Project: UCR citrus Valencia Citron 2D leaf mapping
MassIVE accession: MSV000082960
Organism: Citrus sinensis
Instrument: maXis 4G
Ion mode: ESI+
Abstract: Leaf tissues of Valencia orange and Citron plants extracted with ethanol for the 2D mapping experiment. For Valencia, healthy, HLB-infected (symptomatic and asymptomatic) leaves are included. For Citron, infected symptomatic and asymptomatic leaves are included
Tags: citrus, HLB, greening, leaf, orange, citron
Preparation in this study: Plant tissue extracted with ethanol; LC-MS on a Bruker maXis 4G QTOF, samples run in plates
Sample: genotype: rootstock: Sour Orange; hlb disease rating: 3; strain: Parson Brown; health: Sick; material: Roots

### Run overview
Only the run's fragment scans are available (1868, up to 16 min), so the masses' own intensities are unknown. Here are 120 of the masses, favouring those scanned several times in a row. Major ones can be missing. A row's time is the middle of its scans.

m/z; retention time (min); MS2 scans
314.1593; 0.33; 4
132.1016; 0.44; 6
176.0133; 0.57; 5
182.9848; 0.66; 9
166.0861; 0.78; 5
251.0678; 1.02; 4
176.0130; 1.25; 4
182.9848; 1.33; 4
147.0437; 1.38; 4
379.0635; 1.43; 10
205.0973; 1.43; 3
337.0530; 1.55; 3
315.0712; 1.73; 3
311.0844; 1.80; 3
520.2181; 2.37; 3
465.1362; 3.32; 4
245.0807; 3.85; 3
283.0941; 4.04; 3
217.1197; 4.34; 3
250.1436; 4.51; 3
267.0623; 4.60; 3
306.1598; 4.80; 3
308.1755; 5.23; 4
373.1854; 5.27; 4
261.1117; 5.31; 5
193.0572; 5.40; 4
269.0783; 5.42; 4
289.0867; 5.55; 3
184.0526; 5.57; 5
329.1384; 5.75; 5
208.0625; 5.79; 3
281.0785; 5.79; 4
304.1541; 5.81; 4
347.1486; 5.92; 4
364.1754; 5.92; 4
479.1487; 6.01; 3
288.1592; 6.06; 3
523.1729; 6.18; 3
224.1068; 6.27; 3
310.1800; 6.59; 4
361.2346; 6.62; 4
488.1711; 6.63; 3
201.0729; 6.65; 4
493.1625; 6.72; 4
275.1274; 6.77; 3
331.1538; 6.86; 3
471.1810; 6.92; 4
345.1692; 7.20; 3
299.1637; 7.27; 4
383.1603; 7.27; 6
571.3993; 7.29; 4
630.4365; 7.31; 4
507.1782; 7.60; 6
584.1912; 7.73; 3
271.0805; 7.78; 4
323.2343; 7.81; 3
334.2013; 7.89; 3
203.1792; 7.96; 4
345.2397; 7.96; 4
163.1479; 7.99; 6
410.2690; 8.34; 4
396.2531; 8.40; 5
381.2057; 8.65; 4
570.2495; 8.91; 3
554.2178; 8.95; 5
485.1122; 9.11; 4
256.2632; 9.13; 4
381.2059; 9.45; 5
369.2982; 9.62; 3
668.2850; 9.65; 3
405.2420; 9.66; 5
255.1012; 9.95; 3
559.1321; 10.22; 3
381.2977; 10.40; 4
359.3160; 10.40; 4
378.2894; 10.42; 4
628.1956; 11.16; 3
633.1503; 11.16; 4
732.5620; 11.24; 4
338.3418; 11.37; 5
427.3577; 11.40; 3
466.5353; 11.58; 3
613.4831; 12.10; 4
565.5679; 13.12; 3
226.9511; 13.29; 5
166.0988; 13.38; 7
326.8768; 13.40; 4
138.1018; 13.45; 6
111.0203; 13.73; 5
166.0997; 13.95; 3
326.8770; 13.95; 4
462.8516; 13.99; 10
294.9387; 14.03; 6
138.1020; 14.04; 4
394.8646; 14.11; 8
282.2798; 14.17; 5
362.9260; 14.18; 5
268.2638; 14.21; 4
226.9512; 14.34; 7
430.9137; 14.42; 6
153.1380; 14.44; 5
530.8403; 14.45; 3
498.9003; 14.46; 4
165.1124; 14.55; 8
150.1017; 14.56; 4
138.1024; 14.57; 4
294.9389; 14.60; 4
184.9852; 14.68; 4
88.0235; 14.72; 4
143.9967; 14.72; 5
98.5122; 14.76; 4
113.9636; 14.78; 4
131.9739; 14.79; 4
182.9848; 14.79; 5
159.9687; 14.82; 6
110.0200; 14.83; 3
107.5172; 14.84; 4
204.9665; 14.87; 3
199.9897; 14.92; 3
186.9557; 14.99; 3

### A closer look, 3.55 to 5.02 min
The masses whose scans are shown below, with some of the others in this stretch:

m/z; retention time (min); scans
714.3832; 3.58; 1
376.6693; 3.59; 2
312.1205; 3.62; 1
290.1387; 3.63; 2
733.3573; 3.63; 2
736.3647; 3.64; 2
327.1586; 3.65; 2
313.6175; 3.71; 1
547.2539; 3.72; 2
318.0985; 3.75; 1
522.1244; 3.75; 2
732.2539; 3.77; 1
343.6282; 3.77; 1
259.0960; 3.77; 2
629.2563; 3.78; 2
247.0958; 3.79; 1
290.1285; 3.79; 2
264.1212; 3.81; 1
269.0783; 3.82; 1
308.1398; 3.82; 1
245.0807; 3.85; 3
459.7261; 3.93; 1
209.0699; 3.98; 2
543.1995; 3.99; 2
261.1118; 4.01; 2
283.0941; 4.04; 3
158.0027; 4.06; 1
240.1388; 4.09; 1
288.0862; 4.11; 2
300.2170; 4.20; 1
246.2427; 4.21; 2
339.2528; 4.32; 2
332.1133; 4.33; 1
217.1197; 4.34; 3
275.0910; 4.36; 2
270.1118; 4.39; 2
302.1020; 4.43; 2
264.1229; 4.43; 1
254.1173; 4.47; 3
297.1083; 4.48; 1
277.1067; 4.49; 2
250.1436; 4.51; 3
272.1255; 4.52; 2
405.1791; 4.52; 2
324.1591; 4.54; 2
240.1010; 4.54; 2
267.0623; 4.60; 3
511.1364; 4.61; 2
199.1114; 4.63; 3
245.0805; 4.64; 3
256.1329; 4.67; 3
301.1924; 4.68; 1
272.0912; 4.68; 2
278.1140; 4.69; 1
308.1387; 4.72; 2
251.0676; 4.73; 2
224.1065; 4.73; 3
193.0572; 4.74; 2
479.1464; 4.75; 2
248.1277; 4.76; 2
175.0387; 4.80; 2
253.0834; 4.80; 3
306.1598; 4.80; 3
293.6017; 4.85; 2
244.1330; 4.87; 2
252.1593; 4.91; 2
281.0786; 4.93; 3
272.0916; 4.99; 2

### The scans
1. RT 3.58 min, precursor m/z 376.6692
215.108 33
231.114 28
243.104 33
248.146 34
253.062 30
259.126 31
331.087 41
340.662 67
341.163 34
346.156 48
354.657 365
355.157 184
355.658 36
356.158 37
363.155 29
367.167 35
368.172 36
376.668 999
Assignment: Likely inorganic or metal-containing ion. This scan alone may not settle the call. Estimated probability 0.74.

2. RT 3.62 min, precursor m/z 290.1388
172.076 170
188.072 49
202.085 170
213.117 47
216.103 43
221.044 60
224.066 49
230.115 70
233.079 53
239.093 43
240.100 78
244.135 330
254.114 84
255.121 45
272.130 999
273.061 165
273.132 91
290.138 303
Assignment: Best ion formula, uncertain: C16H20NO4+. This scan alone may not settle the call. Estimated probability 0.82.
Peaks:
- 172.076 C11H10NO+
- 202.085 C12H12NO2+ (loss of C4H8O2)
- 216.103 C13H14NO2+ (loss of C3H6O2)
- 233.079 C13H13O4+ (loss of C3H7N)
- 240.100 C15H14NO2+
- 272.130 C16H18NO3+ (loss of H2O)
- 290.138 C16H20NO4+ (precursor)

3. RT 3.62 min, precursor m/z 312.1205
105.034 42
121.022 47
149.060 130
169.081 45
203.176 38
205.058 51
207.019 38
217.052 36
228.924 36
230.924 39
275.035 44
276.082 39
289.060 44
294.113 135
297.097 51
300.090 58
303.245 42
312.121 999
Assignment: Composition C16H19NNaO4+; not identified further. Another ion of the same compound would help confirm this.

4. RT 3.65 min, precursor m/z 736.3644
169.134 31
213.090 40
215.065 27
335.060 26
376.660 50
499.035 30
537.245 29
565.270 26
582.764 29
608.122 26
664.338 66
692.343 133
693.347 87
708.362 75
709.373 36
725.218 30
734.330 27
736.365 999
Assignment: Composition C35H51N7NaO9+; not identified further. This scan alone may not settle the call.

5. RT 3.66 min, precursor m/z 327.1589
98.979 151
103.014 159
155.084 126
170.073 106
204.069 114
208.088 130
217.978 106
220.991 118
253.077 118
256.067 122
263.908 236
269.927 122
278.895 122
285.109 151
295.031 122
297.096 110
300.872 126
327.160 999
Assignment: Best ion formula, uncertain: C20H23O4+.

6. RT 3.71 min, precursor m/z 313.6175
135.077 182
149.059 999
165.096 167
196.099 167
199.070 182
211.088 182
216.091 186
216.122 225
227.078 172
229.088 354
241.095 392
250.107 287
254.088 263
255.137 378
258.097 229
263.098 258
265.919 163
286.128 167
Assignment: No confident match or formula.

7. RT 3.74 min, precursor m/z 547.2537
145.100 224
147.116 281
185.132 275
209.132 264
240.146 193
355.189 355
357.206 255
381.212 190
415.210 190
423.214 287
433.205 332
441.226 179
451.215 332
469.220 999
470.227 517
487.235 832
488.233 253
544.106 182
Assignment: Best ion formula, uncertain: C29H39O10+. Estimated probability 0.82.
Peaks:
- 145.100 C11H13+
- 147.116 C11H15+
- 185.132 C14H17+
- 209.132 C16H17+
- 355.189 C22H27O4+
- 357.206 C22H29O4+
- 381.212 C17H33O9+
- 415.210 C24H31O6+
- 423.214 C26H31O5+
- 433.205 C20H33O10+
- 441.226 C26H33O6+
- 451.215 C27H31O6+
- 469.220 C27H33O7+ (loss of C2H6O3)
- 487.235 C27H35O8+ (loss of C2H4O2)

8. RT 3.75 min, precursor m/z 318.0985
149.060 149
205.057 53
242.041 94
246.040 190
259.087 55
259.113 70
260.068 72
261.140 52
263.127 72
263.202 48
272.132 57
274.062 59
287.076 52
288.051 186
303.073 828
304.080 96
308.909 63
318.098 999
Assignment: Likely formula C16H15NO6 ([M+H]+, ion C16H16NO6+). This scan alone may not settle the call. Estimated probability 0.78.
Peaks:
- 149.060 C9H9O2+
- 246.040 C12H8NO5+ (loss of C4H8O)
- 288.051 C14H10NO6+ (loss of C2H6)
- 304.080 C15H14NO6+ (loss of CH2)
- 318.098 C16H16NO6+ (precursor)

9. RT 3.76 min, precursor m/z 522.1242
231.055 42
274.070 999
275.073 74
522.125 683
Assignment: Candidate ion formulas, none certain: C18H29NNaO13S+, score 0.19.

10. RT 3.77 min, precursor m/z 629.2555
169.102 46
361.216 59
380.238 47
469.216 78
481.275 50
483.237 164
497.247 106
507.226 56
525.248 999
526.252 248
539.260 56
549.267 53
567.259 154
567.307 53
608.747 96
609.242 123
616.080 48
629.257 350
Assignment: Best ion formula, uncertain: C31H42NaO12+. This scan alone may not settle the call. Estimated probability 0.72.
Peaks:
- 169.102 C13H13+
- 469.216 C25H34NaO7+
- 497.247 C27H38NaO7+
- 507.226 C26H35O10+
- 567.259 C30H40NaO9+ (loss of CH2O3)
- 629.257 C31H42NaO12+ (precursor)

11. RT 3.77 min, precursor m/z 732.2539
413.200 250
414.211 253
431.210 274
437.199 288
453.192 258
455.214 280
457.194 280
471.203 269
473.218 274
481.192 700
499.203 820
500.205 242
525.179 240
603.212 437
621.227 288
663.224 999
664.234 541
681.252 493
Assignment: Candidate ion formulas, none certain: C28H46NO21+, score 0.09. Precursor loses C5H7NO3 to 603.212.

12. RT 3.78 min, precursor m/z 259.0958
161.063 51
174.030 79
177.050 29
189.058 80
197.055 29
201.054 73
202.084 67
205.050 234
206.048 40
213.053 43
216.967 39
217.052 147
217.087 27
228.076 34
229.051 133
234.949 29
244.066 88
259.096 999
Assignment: Tentatively Ptaeroxylin, CC1=CCc2c(cc3oc(C)cc(=O)c3c2O)OC1 or a related isomer (C15H14O4, [M+H]+).

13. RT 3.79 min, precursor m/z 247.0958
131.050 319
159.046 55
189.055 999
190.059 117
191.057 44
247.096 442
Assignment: Likely formula C14H14O4 ([M+H]+, ion C14H15O4+). This scan alone may not settle the call. Estimated probability 0.81.
Chance of each structure for C14H14O4 [M+H]+:
- Diallyl phthalate, C=CCOC(=O)c1ccccc1C(=O)OCC=C, p=18%
- 7-methoxy-8-(3-oxobutyl)chromen-2-one, COc1ccc2ccc(=O)oc2c1CCC(C)=O, p=7%
- 8-methoxy-3-methylidene-4-(2-oxopropyl)-4H-chromen-2-one, C=C1C(=O)Oc2c(OC)cccc2C1CC(C)=O, p=3%
- not listed, p=72%
Peaks:
- 131.050 C9H7O+
- 189.055 C11H9O3+ (loss of C3H6O)
- 247.096 C14H15O4+ (precursor)

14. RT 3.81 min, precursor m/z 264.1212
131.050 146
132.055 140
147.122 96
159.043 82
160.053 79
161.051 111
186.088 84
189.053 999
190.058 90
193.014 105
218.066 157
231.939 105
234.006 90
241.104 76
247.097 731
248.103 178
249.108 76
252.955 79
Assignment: Appears at about the same time as scan 13, and the two masses fit one molecule, C14H14O4, as [M+H]+ there and [M+NH4]+ here. The ion is then C14H18NO4+.
Peaks:
- 131.050 C9H7O+
- 159.043 C10H7O2+
- 189.053 C11H9O3+ (loss of C3H9NO)
- 247.097 C14H15O4+ (loss of NH3)

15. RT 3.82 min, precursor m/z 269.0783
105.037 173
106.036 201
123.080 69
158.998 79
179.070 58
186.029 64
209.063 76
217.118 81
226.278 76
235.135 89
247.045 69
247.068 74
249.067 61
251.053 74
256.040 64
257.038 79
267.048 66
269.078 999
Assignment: Comes out with scan 13, and the two masses fit one molecule, C14H14O4, as [M+H]+ there and [M+Na]+ here. That would make the ion C14H14NaO4+.

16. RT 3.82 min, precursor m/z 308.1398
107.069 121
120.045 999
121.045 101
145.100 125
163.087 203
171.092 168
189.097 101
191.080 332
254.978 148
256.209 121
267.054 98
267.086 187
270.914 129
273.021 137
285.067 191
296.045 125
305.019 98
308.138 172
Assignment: Best ion formula, uncertain: C18H18N3O2+. Estimated probability 0.64.
Peaks:
- 120.045 C7H6NO+
- 145.100 C11H13+
- 163.087 C9H11N2O+
- 171.092 C11H11N2+
- 191.080 C10H11N2O2+
- 308.138 C18H18N3O2+ (precursor)

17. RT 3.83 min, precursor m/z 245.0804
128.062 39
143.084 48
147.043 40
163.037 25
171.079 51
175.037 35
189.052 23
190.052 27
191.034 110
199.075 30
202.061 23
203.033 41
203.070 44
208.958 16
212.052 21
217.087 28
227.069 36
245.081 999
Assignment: Likely formula C14H12O4 ([M+H]+, ion C14H13O4+). Estimated probability 0.84. Likely class: Coumarins and derivatives.
Peaks:
- 147.043 C9H7O2+ (loss of C5H6O2)
- 171.079 C12H11O+ (loss of C2H2O3)
- 175.037 C10H7O3+ (loss of C4H6O)
- 191.034 C10H7O4+ (loss of C4H6)
- 199.075 C13H11O2+ (loss of CH2O2)
- 203.033 C11H7O4+ (loss of C3H6)
- 203.070 C12H11O3+ (loss of C2H2O)
- 217.087 C13H13O3+ (loss of CO)
- 227.069 C14H11O3+ (loss of H2O)
- 245.081 C14H13O4+ (precursor)

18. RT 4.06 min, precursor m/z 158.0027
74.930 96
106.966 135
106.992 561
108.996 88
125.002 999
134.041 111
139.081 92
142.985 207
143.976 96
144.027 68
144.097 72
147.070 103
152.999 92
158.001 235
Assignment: Likely inorganic or metal-containing ion. This scan alone may not settle the call. Estimated probability 0.74.

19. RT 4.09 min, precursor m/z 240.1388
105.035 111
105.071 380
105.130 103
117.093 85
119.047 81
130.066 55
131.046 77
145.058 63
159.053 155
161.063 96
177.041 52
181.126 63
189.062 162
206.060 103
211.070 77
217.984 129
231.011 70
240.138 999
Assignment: Best ion formula, uncertain: C16H18NO+. This scan alone may not settle the call.

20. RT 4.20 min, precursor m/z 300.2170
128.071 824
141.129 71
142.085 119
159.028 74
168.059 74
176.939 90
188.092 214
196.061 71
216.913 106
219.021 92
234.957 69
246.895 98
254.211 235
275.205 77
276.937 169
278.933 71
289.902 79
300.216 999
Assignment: Likely formula C16H29NO4 ([M+H]+, ion C16H30NO4+). Estimated probability 0.80.
Chance of each structure for C16H29NO4 [M+H]+:
- 4-(2-ethylhexoxy)-4-oxo-2-pyrrolidin-1-ylbutanoic acid, CCCCC(CC)COC(=O)CC(C(=O)O)N1CCCC1, p=9%
- 4-octan-3-yloxy-4-oxo-3-pyrrolidin-1-ylbutanoic acid, CCCCCC(CC)OC(=O)C(CC(=O)O)N1CCCC1, p=8%
- not listed, p=83%
Peaks:
- 128.071 C6H10NO2+
- 142.085 C7H12NO2+
- 188.092 C8H14NO4+
- 254.211 C15H28NO2+ (loss of CH2O2)
- 300.216 C16H30NO4+ (precursor)

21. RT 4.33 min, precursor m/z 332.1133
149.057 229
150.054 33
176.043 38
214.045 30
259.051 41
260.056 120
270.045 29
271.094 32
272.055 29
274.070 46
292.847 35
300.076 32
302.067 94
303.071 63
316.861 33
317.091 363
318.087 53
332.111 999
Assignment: Likely formula C17H17NO6 ([M+H]+, ion C17H18NO6+). Estimated probability 0.83.
Peaks:
- 150.054 C8H8NO2+
- 260.056 C13H10NO5+ (loss of C4H8O)
- 271.094 C16H15O4+ (loss of CH3NO2)
- 272.055 C14H10NO5+ (loss of C3H8O)
- 274.070 C14H12NO5+ (loss of C3H6O)
- 302.067 C15H12NO6+ (loss of C2H6)
- 332.111 C17H18NO6+ (precursor)

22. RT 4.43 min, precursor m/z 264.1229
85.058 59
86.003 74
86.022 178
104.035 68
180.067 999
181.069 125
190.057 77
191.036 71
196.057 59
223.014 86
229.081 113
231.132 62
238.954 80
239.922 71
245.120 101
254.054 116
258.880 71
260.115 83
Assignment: Best ion formula, uncertain: C14H18NO4+. Estimated probability 0.60.
Peaks:
- 86.022 C3H4NO2+
- 104.035 C3H6NO3+
- 180.067 C9H10NO3+ (loss of C5H8O)

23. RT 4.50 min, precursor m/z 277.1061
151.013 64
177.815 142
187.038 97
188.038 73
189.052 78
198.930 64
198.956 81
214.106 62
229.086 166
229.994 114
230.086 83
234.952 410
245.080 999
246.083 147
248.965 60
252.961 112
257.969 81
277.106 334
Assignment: Likely formula C15H16O5 ([M+H]+, ion C15H17O5+). This scan alone may not settle the call. Estimated probability 0.73.
Peaks:
- 187.038 C11H7O3+ (loss of C4H10O2)
- 229.086 C14H13O3+ (loss of CH4O2)
- 245.080 C14H13O4+ (loss of CH4O)
- 277.106 C15H17O5+ (precursor)

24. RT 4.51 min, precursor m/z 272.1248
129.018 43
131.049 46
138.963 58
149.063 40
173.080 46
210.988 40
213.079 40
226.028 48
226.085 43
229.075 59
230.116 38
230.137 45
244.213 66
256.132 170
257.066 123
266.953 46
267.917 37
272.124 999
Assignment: Composition C14H19NNaO3+; not identified further. Another ion of the same compound would help confirm this.

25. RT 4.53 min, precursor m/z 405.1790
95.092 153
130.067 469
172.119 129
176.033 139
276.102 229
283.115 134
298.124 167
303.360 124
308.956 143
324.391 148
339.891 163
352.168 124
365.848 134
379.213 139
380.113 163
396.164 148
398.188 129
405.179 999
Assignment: Best ion formula, uncertain: C24H25N2O4+. This scan alone may not settle the call. Much of the strong signal is not assigned to this ion.

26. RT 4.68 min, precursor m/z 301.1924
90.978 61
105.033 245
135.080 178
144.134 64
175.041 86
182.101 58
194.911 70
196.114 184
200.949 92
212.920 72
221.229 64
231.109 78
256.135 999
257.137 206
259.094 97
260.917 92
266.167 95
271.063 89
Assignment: Likely formula C18H24N2O2 ([M+H]+, ion C18H25N2O2+). This scan alone may not settle the call. Estimated probability 0.75.
Peaks:
- 105.033 C7H5O+
- 135.080 C9H11O+
- 256.135 C16H18NO2+ (loss of C2H7N)

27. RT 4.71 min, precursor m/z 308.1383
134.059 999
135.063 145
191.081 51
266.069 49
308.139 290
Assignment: Likely Anitrazafen, COc1ccc(-c2nnc(C)nc2-c2ccc(OC)cc2)cc1 (C18H17N3O2, [M+H]+). This scan alone may not settle the call. Estimated probability 0.72.
Chance of each structure for C18H17N3O2 [M+H]+:
- Anitrazafen, COc1ccc(-c2nnc(C)nc2-c2ccc(OC)cc2)cc1, p=72%
- not listed, p=28%
Peaks:
- 134.059 C8H8NO+
- 191.081 C10H11N2O2+
- 308.139 C18H18N3O2+ (precursor)

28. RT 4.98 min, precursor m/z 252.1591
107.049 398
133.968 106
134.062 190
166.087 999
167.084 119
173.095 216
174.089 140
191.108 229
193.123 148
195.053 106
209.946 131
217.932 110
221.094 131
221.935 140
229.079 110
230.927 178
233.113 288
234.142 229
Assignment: Best ion formula, uncertain: C14H22NO3+. Estimated probability 0.82.
Peaks:
- 107.049 C7H7O+
- 166.087 C9H12NO2+ (loss of C5H10O)
- 167.084 C13H11+
- 173.095 C12H13O+
- 191.108 C12H15O2+ (loss of C2H7NO)
- 193.123 C12H17O2+ (loss of C2H5NO)

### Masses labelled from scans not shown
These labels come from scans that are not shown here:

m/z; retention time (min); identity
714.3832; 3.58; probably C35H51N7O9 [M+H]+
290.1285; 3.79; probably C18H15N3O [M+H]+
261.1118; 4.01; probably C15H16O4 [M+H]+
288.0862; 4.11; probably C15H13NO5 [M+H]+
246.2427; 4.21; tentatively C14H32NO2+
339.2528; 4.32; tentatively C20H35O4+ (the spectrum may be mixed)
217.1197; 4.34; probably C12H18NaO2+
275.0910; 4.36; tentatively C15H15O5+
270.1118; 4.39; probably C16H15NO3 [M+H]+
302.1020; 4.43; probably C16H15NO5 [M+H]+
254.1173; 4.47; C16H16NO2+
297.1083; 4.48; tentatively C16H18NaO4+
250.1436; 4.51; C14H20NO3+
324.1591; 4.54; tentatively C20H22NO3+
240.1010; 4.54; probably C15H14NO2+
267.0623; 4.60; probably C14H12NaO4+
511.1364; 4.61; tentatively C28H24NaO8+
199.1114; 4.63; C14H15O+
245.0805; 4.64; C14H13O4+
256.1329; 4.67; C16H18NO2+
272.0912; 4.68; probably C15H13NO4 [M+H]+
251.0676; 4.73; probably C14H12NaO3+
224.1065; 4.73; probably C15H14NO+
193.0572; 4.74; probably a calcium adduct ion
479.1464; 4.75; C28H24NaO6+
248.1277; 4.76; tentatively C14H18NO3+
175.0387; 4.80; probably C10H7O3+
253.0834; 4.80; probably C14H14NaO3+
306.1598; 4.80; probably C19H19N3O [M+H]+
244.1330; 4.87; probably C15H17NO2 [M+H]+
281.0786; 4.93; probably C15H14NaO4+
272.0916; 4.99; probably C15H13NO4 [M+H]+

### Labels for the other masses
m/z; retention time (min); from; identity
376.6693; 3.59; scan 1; probably an inorganic or metal-containing ion
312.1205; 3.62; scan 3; probably C16H19NNaO4+
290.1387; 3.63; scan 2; tentatively C16H20NO4+
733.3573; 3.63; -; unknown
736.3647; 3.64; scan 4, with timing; probably [M+Na]+ of the molecule that gives 714.3832 (C35H51N7O9)
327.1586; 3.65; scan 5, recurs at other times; tentatively C20H23O4+ (perhaps background, or a peak's tail)
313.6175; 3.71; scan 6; unknown
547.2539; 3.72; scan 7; tentatively C29H39O10+
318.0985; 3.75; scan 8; probably C16H15NO6 [M+H]+
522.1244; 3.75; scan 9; unknown
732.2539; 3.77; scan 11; unknown
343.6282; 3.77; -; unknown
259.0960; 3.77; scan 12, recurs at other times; tentatively Ptaeroxylin or an isomer, C15H14O4 [M+H]+ (perhaps background, or a peak's tail)
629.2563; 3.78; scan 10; tentatively C31H42NaO12+
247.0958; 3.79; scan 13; probably C14H14O4 [M+H]+
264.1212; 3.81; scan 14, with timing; probably [M+NH4]+ of the molecule that gives 247.0958 (C14H14O4)
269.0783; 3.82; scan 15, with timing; probably [M+Na]+ of the molecule that gives 247.0958 (C14H14O4)
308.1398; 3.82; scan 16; tentatively C18H18N3O2+
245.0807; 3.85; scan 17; probably C14H12O4 [M+H]+
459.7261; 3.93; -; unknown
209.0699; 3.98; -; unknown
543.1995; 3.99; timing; probably [2M+Na]+ of the molecule that gives 261.1118 (C15H16O4)
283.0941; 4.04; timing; probably [M+Na]+ of the molecule that gives 261.1118 (C15H16O4)
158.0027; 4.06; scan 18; probably an inorganic or metal-containing ion
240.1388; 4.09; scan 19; tentatively C16H18NO+
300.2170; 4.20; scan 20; probably C16H29NO4 [M+H]+
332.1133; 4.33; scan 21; probably C17H17NO6 [M+H]+
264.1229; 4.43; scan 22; tentatively C14H18NO4+
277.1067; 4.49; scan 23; probably C15H16O5 [M+H]+
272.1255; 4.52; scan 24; probably C14H19NNaO3+
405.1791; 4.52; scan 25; tentatively C24H25N2O4+ (the spectrum may be mixed)
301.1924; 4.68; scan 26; probably C18H24N2O2 [M+H]+
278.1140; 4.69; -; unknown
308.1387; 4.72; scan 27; likely Anitrazafen, C18H17N3O2 [M+H]+
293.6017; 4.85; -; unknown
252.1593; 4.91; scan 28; tentatively C14H22NO3+

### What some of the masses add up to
- At 3.58 min, 2 masses probably come from one molecule, C35H51N7O9: 714.3832 [M+H]+ and 736.3647 [M+Na]+.
- At 3.79 min, 3 masses probably come from one molecule, C14H14O4: 247.0958 [M+H]+, 269.0783 [M+Na]+ and 264.1212 [M+NH4]+.
- At 4.01 min, 3 masses probably come from one molecule, C15H16O4: 261.1118 [M+H]+, 283.0941 [M+Na]+ and 543.1995 [2M+Na]+.